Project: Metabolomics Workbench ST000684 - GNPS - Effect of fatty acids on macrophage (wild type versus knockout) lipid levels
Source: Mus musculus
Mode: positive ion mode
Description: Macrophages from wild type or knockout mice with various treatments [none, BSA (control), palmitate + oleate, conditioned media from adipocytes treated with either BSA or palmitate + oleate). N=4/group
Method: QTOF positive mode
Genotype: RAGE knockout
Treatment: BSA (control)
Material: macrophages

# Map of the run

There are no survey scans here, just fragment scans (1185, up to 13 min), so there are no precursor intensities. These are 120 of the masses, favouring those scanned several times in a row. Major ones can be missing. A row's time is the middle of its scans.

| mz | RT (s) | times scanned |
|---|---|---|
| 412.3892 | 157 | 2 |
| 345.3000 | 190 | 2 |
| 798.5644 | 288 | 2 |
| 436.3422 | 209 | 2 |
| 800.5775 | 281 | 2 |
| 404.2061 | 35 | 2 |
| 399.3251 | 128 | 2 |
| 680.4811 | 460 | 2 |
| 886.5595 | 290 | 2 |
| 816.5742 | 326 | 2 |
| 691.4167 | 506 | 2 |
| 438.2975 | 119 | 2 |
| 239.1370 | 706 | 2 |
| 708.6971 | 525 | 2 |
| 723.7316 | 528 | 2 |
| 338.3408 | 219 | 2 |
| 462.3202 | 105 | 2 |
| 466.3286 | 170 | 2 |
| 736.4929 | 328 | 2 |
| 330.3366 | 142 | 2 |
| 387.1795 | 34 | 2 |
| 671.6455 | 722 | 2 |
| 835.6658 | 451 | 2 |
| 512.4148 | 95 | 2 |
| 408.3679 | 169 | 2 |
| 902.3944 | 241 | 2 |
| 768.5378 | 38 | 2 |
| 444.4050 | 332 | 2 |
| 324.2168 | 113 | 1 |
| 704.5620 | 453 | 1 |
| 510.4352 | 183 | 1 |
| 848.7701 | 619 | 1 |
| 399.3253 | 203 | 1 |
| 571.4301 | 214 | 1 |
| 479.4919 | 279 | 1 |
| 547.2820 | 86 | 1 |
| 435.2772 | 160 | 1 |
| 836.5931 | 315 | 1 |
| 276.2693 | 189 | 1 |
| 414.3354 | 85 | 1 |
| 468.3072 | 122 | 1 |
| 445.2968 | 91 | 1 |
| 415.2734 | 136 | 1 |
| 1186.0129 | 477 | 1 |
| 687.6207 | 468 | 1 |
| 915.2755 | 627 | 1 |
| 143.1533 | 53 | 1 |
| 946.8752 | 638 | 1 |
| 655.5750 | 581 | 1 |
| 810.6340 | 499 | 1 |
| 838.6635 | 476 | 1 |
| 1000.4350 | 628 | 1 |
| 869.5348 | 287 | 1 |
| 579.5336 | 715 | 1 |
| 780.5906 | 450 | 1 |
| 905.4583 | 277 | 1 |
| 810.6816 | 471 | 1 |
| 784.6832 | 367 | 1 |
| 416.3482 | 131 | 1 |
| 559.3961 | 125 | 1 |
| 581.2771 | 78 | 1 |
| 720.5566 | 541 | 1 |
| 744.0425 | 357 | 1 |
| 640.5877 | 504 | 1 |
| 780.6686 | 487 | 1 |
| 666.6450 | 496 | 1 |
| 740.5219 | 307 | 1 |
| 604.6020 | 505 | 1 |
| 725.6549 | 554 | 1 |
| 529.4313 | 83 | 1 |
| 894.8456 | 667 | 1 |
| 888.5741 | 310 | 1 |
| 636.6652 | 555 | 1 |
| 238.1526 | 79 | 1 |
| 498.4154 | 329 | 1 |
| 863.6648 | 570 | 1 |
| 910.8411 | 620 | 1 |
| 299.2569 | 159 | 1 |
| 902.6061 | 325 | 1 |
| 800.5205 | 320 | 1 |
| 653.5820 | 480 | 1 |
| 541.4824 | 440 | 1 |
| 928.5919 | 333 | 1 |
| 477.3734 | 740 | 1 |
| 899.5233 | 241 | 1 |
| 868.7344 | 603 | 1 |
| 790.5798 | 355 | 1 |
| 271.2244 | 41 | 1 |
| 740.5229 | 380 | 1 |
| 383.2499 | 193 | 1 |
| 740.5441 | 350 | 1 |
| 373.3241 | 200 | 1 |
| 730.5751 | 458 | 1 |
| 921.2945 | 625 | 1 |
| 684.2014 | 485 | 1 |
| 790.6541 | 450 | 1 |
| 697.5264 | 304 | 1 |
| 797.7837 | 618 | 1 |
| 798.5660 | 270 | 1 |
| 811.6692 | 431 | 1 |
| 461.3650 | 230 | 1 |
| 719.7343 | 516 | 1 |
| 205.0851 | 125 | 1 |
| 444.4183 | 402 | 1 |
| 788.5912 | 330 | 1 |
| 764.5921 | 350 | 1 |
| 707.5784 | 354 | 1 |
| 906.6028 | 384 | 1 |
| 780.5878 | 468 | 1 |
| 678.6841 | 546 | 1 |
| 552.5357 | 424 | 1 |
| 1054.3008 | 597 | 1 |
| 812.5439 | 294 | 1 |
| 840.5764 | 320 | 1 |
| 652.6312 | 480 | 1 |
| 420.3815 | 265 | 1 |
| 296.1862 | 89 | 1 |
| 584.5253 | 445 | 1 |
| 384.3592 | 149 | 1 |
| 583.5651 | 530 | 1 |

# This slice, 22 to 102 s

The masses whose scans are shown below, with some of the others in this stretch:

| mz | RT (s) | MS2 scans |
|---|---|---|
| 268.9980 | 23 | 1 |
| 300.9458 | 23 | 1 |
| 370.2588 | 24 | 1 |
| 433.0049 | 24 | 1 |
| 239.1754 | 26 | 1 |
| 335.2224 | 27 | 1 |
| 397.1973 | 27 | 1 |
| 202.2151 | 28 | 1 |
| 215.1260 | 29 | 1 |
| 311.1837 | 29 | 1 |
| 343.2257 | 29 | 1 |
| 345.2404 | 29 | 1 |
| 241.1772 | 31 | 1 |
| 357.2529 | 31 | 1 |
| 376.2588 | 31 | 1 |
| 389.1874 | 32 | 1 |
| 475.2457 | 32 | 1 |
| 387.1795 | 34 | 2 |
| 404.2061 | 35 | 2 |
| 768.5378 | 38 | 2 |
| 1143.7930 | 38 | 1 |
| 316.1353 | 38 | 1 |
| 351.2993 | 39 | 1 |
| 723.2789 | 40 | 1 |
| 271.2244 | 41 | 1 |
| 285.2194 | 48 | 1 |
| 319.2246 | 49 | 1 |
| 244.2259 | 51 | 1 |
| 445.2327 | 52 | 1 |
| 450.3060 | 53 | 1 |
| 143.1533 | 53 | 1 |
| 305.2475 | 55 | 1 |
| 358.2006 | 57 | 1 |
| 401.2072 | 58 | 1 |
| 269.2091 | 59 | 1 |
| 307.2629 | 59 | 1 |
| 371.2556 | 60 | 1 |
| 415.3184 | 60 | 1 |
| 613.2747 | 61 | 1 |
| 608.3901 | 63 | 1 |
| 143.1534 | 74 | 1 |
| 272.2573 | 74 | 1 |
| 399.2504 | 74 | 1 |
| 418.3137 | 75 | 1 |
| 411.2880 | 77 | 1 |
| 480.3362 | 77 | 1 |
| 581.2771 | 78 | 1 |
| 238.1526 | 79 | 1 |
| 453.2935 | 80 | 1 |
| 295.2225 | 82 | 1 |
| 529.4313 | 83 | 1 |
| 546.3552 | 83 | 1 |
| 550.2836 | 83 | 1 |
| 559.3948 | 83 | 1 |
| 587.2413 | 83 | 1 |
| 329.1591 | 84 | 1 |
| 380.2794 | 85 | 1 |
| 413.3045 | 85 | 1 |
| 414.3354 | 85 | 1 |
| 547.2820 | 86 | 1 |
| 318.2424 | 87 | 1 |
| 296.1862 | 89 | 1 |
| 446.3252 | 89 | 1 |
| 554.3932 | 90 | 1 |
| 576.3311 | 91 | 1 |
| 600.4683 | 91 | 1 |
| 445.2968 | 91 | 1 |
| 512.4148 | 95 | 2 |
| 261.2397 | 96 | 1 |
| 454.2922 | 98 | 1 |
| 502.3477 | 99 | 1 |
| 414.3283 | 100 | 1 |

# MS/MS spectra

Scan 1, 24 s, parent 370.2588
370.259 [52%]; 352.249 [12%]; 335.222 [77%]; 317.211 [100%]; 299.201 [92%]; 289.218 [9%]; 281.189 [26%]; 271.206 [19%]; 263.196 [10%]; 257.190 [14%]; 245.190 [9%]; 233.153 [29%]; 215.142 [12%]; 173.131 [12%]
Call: C20H36NO5+; most likely C20H32O5 as [M+NH4]+. No structure assigned.
Assigned peaks: m/z 370.259 precursor; m/z 352.249 C20H34NO4+ loss of H2O; m/z 335.222 C20H31O4+ loss of H2O + NH3; m/z 317.211 C20H29O3+ loss of 2 H2O + NH3; m/z 299.201 C20H27O2+; m/z 281.189 C20H25O+; m/z 271.206 C19H27O+; m/z 257.190 C18H25O+; m/z 245.190 C17H25O+; m/z 173.131 C13H17+

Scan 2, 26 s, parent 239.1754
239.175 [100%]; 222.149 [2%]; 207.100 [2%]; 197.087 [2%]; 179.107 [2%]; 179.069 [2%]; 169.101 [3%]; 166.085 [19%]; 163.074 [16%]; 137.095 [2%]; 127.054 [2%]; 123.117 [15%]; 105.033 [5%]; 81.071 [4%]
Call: Ion formula C13H23N2O2+; adduct and structure open.
Assigned peaks: m/z 239.175 precursor; m/z 222.149 C13H20NO2+ loss of NH3; m/z 179.107 C11H15O2+ loss of C2H8N2; m/z 166.085 C9H12NO2+ loss of C4H11N; m/z 137.095 C9H13O+ loss of C4H10N2O; m/z 127.054 C10H7+; m/z 123.117 C9H15+ loss of C4H8N2O2; m/z 105.033 C7H5O+
Candidates, with the chance of each: 1-(2,2,6,6-tetramethylpiperidin-4-yl)pyrrolidine-2,5-dione, CC1(C)CC(N2C(=O)CCC2=O)CC(C)(C)N1 as [M+H]+, p=0.30; 1-(2,2,6,6-tetramethylpiperidin-4-yl)pyrrolidine-2,4-dione, CC1(C)CC(N2CC(=O)CC2=O)CC(C)(C)N1 as [M+H]+, p=0.09; 3-(2,2,6,6-tetramethylpiperidin-4-yl)pyrrolidine-2,5-dione, CC1(C)CC(C2CC(=O)NC2=O)CC(C)(C)N1 as [M+H]+, p=0.08; CC1(C)CC(NC(=O)CCC(=O)O)CC(C)(C)N1 as [M+H-H2O]+, p=0.04; something else, p=0.49

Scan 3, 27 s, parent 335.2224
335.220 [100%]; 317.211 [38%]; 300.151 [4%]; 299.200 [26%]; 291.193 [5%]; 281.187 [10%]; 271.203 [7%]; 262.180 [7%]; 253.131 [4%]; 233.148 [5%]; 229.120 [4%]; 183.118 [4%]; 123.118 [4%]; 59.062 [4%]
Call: Appears at about the same time as scan 1, and together they fit one molecule, C20H32O5, as [M+NH4]+ there and [M+H-H2O]+ here. That would make the ion C20H31O4+.
Assigned peaks: m/z 335.220 precursor; m/z 317.211 C20H29O3+ loss of H2O; m/z 299.200 C20H27O2+ loss of 2 H2O; m/z 291.193 C18H27O3+ loss of C2H4O; m/z 123.118 C9H15+

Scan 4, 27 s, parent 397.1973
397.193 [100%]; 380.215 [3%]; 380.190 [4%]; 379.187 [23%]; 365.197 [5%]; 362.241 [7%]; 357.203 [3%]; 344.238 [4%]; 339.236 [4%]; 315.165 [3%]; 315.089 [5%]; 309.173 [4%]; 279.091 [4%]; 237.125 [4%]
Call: Appears at about the same time as scan 1, and the two masses fit one molecule, C20H32O5, as [M+NH4]+ there and [M+2Na-H]+ here. Going by this scan only: Mass differences fit H2O to 379.187.

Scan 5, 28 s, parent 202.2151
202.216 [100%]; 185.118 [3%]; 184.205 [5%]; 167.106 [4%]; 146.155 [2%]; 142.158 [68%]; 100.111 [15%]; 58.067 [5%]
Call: C12H28NO+; most likely C12H27NO as [M+H]+. No structure assigned.
Assigned peaks: m/z 202.216 precursor; m/z 184.205 C12H26N+ loss of H2O; m/z 142.158 C9H20N+ loss of C3H8O; m/z 100.111 C6H14N+ loss of C6H14O
Candidates for C12H27NO [M+H]+, with the chance of each: 4-(dibutylamino)butan-2-ol, CCCCN(CCCC)CCC(C)O (in silico), p=0.16; something else, p=0.84

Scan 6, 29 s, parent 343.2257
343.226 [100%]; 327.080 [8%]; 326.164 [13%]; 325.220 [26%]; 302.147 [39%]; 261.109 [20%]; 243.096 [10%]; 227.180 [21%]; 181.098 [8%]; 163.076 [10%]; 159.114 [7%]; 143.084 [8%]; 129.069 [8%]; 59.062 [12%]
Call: Tentative composition C22H31O3+.

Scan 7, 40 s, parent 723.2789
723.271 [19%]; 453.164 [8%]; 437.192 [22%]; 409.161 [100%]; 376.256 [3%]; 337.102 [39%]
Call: Not annotated.

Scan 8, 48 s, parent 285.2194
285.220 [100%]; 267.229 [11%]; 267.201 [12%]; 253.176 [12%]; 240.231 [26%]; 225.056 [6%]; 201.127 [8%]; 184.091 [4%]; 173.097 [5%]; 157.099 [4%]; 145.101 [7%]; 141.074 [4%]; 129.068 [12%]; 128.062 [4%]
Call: By mass alone: 145.101 C11H13+.

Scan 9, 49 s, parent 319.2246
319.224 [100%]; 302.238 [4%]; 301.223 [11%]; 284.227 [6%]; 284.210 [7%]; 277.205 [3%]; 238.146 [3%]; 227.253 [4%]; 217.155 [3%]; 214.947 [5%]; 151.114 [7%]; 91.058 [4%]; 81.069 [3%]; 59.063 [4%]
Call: Tentative composition C20H31O3+. This scan alone may not settle the call.

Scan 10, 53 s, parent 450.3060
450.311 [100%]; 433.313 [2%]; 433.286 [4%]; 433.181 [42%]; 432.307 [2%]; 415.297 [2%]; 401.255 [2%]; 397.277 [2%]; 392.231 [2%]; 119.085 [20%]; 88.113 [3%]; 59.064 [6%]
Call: By mass alone: 119.085 C9H11+, 88.113 C5H14N+.

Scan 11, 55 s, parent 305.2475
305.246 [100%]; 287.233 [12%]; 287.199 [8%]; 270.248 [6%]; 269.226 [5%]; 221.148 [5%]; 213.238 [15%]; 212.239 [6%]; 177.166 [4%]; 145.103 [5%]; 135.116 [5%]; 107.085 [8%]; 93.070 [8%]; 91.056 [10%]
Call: Ion formula C20H33O2+; adduct and structure open.

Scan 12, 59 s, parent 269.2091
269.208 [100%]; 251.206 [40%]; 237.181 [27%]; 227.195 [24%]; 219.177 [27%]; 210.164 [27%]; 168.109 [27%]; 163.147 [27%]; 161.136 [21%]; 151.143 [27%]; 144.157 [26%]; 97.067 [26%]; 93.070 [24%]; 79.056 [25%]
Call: By mass alone: 93.070 C7H9+.

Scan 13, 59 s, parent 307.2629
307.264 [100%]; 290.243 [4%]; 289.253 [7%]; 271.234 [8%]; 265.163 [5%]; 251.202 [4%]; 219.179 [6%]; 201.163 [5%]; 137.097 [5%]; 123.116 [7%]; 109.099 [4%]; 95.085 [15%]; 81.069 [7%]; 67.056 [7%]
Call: Ion formula C20H35O2+; adduct and structure open.

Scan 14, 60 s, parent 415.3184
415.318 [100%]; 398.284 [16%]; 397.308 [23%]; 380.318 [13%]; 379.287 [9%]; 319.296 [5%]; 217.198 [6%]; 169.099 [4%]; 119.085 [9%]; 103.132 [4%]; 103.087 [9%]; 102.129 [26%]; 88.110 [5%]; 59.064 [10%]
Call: Mass differences fit H2O to 397.308. By mass alone: 119.085 C9H11+.

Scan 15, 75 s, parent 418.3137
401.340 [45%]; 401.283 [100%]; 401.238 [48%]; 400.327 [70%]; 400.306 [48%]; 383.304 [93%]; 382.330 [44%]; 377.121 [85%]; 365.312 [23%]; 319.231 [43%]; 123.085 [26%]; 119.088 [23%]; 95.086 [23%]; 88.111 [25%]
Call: By mass alone: 95.086 C7H11+.

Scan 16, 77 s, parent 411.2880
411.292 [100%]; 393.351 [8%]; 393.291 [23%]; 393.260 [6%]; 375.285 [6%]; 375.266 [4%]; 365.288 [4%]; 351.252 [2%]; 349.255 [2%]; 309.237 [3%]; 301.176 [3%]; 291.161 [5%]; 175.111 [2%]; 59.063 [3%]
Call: Mass differences fit 2 H2O to 375.266.

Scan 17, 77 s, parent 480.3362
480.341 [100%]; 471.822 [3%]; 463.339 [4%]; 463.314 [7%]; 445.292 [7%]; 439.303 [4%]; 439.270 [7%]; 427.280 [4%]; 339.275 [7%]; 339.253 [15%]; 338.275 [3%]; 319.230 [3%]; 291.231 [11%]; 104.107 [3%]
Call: By mass alone: 104.107 C5H14NO+. Often a marker: 104.107 (choline); isomers are possible.

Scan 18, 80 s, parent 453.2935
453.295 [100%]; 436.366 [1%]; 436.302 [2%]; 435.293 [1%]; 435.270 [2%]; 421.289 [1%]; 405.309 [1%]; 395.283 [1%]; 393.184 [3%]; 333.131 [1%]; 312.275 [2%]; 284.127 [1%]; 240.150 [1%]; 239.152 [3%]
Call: Mass differences fit C2H8NO4P to 312.275.

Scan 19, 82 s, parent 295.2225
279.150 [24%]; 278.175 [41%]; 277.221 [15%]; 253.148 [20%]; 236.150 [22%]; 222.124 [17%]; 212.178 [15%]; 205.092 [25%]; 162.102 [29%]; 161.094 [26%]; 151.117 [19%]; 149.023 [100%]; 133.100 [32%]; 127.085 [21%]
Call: Mass differences fit C3H9N to 236.150. By mass alone: 162.102 C9H12N3+.

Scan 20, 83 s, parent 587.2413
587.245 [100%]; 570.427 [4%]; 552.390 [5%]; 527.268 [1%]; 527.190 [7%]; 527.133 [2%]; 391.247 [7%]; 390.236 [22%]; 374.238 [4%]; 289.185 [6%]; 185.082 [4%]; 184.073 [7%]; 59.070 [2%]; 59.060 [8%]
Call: Formula only (level 4): C30H32FN8O2P, [M+H]+.
Assigned peaks: m/z 587.245 precursor; m/z 527.190 C29H27FN5O2P+•

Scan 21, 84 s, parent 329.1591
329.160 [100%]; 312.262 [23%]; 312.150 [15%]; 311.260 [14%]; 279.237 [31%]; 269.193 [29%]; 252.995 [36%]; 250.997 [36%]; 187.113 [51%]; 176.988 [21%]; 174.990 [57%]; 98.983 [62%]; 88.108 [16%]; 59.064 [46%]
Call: Not annotated.

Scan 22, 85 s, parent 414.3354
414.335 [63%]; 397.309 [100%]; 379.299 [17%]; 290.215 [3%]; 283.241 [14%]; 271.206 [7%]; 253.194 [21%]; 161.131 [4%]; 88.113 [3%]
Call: Ion formula C27H44NO2+; adduct and structure open.
Assigned peaks: m/z 414.335 precursor; m/z 397.309 C27H41O2+ loss of NH3; m/z 379.299 C27H39O+ loss of H2O + NH3; m/z 283.241 C21H31+ loss of C6H13NO2; m/z 271.206 C19H27O+ loss of C8H17NO; m/z 253.194 C19H25+ loss of C8H19NO2

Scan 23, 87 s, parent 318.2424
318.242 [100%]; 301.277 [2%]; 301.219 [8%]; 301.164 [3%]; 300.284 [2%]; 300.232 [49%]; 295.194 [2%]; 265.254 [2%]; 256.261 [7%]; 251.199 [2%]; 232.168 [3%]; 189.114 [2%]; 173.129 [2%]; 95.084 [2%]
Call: C20H32NO2+; most likely C20H31NO2 as [M+H]+. No structure assigned.
Assigned peaks: m/z 318.242 precursor; m/z 300.232 C20H30NO+ loss of H2O; m/z 251.199 C16H27O2+ loss of C4H5N; m/z 232.168 C15H22NO+ loss of C5H10O

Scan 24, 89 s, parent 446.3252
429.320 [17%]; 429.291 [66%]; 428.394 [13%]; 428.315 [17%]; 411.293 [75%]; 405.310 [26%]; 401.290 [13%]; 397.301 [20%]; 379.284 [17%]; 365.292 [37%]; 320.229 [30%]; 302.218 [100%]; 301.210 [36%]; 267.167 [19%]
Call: Tentative composition C27H44NO4+. This scan alone may not settle the call.

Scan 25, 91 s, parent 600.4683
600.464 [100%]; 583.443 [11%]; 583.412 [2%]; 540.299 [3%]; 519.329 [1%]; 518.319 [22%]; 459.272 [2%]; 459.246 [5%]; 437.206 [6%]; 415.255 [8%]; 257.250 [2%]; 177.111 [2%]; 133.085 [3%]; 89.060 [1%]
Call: Ion formula C30H66NO10+; adduct and structure open.

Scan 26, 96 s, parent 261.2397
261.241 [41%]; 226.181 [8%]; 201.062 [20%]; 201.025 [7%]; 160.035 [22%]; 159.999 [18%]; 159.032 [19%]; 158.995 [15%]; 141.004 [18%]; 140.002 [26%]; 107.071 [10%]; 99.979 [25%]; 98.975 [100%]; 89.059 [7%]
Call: Not annotated.

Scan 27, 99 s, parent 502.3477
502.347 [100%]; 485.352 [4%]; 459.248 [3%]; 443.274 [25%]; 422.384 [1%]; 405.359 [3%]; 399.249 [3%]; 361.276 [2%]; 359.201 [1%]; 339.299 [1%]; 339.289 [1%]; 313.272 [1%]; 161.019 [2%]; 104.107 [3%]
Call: Mass differences fit C3H9N to 443.274. By mass alone: 104.107 C5H14NO+.

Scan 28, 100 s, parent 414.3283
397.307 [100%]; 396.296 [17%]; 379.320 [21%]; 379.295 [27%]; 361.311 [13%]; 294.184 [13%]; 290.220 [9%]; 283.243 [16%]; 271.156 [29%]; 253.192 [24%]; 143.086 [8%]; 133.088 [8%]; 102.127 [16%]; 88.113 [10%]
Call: By mass alone: 143.086 C11H11+, 102.127 C6H16N+.

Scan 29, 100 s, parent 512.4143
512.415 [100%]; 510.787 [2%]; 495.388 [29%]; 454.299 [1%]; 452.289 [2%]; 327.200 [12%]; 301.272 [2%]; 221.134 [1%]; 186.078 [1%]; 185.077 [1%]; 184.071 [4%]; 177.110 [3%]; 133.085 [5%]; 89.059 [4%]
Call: C26H58NO8+; most likely C26H54O8 as [M+NH4]+. No structure assigned. This scan alone may not settle the call.
Assigned peaks: m/z 512.415 precursor; m/z 495.388 C26H55O8+ loss of NH3; m/z 327.200 C14H31O8+ loss of C12H27N; m/z 133.085 C6H13O3+; m/z 89.059 C4H9O2+
Candidates for C26H54O8 [M+NH4]+, with the chance of each: Dodecylheptaglycol, CCCCCCCCCCCCOCCOCCOCCOCCOCCOCCOCCO, p=0.14; CCCCCCCCCCC(C)OCCOCCOCCOCCOCCOCCOCCO (in silico), p=0.06; CCCCCCCC(CCCC)OCCOCCOCCOCCOCCOCCOCCO, p=0.05; something else, p=0.75

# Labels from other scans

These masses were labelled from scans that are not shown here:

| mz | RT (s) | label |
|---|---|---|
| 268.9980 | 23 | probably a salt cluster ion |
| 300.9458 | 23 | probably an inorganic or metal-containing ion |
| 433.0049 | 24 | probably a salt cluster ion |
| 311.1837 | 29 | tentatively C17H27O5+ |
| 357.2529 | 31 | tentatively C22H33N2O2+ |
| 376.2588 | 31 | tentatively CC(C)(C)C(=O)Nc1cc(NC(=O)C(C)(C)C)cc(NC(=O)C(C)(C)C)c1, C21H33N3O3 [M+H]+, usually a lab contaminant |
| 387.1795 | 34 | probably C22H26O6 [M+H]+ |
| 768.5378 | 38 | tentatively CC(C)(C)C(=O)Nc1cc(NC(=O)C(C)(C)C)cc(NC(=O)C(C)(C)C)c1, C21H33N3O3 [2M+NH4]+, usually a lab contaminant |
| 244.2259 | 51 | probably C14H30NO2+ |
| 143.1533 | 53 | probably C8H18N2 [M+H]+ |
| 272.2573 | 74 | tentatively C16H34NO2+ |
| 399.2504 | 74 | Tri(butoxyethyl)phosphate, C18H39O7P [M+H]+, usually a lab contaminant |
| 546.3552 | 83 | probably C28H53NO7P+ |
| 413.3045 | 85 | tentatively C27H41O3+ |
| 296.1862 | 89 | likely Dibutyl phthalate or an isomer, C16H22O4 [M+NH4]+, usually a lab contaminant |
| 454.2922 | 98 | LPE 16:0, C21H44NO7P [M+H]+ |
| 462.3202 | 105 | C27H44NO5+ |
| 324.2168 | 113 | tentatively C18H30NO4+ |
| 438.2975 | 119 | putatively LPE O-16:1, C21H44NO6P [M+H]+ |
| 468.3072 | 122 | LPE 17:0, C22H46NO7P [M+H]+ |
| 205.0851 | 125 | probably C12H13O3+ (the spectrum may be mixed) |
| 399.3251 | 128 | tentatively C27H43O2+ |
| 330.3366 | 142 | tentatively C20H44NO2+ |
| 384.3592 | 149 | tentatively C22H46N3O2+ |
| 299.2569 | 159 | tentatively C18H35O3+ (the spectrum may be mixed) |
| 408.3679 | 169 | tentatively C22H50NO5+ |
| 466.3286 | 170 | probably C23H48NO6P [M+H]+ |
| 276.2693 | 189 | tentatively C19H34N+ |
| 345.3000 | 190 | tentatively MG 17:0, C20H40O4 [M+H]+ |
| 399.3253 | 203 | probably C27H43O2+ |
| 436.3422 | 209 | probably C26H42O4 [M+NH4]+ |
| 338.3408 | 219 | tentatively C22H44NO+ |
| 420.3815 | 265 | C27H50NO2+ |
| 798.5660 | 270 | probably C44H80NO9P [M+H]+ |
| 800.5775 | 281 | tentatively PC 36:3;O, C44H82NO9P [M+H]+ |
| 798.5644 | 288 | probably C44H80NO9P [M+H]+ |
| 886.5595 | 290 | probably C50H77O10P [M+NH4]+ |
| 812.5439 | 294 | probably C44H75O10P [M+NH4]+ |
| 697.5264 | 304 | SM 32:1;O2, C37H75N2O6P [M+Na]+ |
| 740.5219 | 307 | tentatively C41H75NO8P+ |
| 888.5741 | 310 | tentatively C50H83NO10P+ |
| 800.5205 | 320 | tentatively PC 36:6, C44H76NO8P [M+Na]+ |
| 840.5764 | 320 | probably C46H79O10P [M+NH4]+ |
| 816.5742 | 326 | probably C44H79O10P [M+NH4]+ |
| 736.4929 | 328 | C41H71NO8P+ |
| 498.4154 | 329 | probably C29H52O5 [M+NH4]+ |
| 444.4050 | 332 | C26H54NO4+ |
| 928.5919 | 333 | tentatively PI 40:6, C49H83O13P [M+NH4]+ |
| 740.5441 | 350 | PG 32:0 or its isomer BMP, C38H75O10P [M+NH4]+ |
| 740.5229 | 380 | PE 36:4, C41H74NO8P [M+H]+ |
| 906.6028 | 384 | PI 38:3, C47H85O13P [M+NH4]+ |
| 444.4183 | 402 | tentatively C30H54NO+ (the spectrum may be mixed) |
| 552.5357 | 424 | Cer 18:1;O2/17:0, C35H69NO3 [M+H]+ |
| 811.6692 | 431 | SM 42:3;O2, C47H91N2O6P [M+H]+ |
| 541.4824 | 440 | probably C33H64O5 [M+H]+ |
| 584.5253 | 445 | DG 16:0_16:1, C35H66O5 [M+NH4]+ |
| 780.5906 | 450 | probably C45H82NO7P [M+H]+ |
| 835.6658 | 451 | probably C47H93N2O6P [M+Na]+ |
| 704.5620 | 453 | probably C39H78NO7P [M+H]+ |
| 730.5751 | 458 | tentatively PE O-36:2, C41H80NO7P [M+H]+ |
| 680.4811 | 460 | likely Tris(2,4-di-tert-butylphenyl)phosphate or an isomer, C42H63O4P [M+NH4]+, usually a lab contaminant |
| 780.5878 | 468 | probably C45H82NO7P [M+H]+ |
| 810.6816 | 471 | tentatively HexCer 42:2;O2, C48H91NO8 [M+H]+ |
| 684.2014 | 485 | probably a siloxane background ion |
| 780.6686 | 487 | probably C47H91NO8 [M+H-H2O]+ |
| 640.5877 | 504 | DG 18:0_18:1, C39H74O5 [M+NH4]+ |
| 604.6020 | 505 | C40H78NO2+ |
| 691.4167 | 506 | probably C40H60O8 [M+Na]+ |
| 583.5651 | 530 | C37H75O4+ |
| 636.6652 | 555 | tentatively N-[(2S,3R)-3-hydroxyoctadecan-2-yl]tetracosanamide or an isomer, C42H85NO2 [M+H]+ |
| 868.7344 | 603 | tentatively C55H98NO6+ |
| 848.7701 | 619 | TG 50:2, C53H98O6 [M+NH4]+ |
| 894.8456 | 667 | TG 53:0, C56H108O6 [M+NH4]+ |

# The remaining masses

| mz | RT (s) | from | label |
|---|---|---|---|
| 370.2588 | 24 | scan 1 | probably C20H32O5 [M+NH4]+ |
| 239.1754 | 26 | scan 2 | C13H23N2O2+ |
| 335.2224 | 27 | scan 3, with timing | probably [M+H-H2O]+ of the molecule that gives 370.2588 (C20H32O5) |
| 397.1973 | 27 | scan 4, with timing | probably [M+2Na-H]+ of the molecule that gives 370.2588 (C20H32O5) |
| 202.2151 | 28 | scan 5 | probably C12H27NO [M+H]+ |
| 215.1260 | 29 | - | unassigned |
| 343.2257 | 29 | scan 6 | tentatively C22H31O3+ |
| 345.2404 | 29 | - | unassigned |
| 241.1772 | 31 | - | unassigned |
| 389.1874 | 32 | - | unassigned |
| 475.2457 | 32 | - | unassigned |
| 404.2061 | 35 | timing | probably [M+NH4]+ of the molecule that gives 387.1795 (C22H26O6) |
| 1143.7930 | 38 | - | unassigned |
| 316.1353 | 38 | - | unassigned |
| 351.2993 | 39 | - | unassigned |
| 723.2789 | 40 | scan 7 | unassigned |
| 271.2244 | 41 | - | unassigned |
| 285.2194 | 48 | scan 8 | unassigned |
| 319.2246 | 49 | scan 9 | tentatively C20H31O3+ |
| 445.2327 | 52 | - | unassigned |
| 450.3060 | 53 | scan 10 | unassigned |
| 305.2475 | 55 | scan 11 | probably C20H33O2+ |
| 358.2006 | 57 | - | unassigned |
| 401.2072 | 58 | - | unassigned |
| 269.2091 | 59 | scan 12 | unassigned |
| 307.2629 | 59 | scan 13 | probably C20H35O2+ |
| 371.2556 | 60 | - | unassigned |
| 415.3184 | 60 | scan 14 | unassigned |
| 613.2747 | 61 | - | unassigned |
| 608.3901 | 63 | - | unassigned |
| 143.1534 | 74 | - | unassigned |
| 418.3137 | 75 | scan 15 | unassigned |
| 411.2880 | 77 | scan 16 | unassigned |
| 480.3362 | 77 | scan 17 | unassigned |
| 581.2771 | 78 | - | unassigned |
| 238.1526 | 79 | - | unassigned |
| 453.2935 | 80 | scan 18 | unassigned |
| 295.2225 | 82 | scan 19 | unassigned |
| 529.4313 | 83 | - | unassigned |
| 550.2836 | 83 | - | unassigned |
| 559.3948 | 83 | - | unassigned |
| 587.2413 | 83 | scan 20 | probably C30H32FN8O2P [M+H]+ |
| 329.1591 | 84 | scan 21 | unassigned |
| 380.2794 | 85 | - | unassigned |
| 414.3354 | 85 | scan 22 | C27H44NO2+ |
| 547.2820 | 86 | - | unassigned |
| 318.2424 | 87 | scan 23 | probably C20H31NO2 [M+H]+ |
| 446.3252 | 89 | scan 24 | tentatively C27H44NO4+ |
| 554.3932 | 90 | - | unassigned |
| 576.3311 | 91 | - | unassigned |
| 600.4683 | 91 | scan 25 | probably C30H66NO10+ |
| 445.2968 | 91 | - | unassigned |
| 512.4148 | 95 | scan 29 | probably C26H54O8 [M+NH4]+ |
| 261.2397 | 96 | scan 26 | unassigned |
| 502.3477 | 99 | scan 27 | unassigned |
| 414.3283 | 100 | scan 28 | unassigned |
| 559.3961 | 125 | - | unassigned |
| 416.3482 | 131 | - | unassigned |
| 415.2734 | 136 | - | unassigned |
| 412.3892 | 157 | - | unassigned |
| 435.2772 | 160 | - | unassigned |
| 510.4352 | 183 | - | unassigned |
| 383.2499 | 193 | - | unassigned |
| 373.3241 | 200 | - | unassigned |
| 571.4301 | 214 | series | likely a PEG-type polymer or detergent, in a series 44.026 Da apart in neutral mass |
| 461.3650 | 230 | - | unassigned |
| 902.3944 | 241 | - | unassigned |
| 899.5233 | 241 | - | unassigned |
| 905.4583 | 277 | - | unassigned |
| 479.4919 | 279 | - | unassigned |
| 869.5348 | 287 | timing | probably [M+H]+ of the molecule that gives 886.5595 (C50H77O10P) |
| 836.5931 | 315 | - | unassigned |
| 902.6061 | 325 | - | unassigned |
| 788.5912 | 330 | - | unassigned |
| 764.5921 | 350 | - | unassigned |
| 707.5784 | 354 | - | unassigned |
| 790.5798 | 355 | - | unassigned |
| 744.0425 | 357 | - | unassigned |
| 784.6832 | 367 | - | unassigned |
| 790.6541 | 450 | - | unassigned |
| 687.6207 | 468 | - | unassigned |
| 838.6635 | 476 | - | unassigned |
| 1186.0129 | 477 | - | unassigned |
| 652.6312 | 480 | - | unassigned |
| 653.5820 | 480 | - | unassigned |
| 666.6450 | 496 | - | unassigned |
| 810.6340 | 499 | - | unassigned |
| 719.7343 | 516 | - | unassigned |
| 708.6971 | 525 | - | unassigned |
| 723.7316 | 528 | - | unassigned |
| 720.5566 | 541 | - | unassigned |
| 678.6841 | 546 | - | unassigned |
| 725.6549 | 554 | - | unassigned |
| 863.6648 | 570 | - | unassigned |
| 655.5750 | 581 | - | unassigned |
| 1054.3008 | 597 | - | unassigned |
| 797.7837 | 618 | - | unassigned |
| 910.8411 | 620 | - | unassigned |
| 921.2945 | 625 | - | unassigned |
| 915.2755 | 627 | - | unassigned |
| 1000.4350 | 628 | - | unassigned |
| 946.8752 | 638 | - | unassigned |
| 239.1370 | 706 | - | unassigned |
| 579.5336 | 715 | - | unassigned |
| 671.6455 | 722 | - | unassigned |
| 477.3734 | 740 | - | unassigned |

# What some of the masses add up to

- At 24 s, 3 masses probably come from one molecule, C20H32O5: 370.2588 [M+NH4]+, 335.2224 [M+H-H2O]+ and 397.1973 [M+2Na-H]+.
- At 34 s, 2 masses probably come from one molecule, C22H26O6: 387.1795 [M+H]+ and 404.2061 [M+NH4]+.
- At 290 s, 2 masses probably come from one molecule, C50H77O10P: 886.5595 [M+NH4]+ and 869.5348 [M+H]+.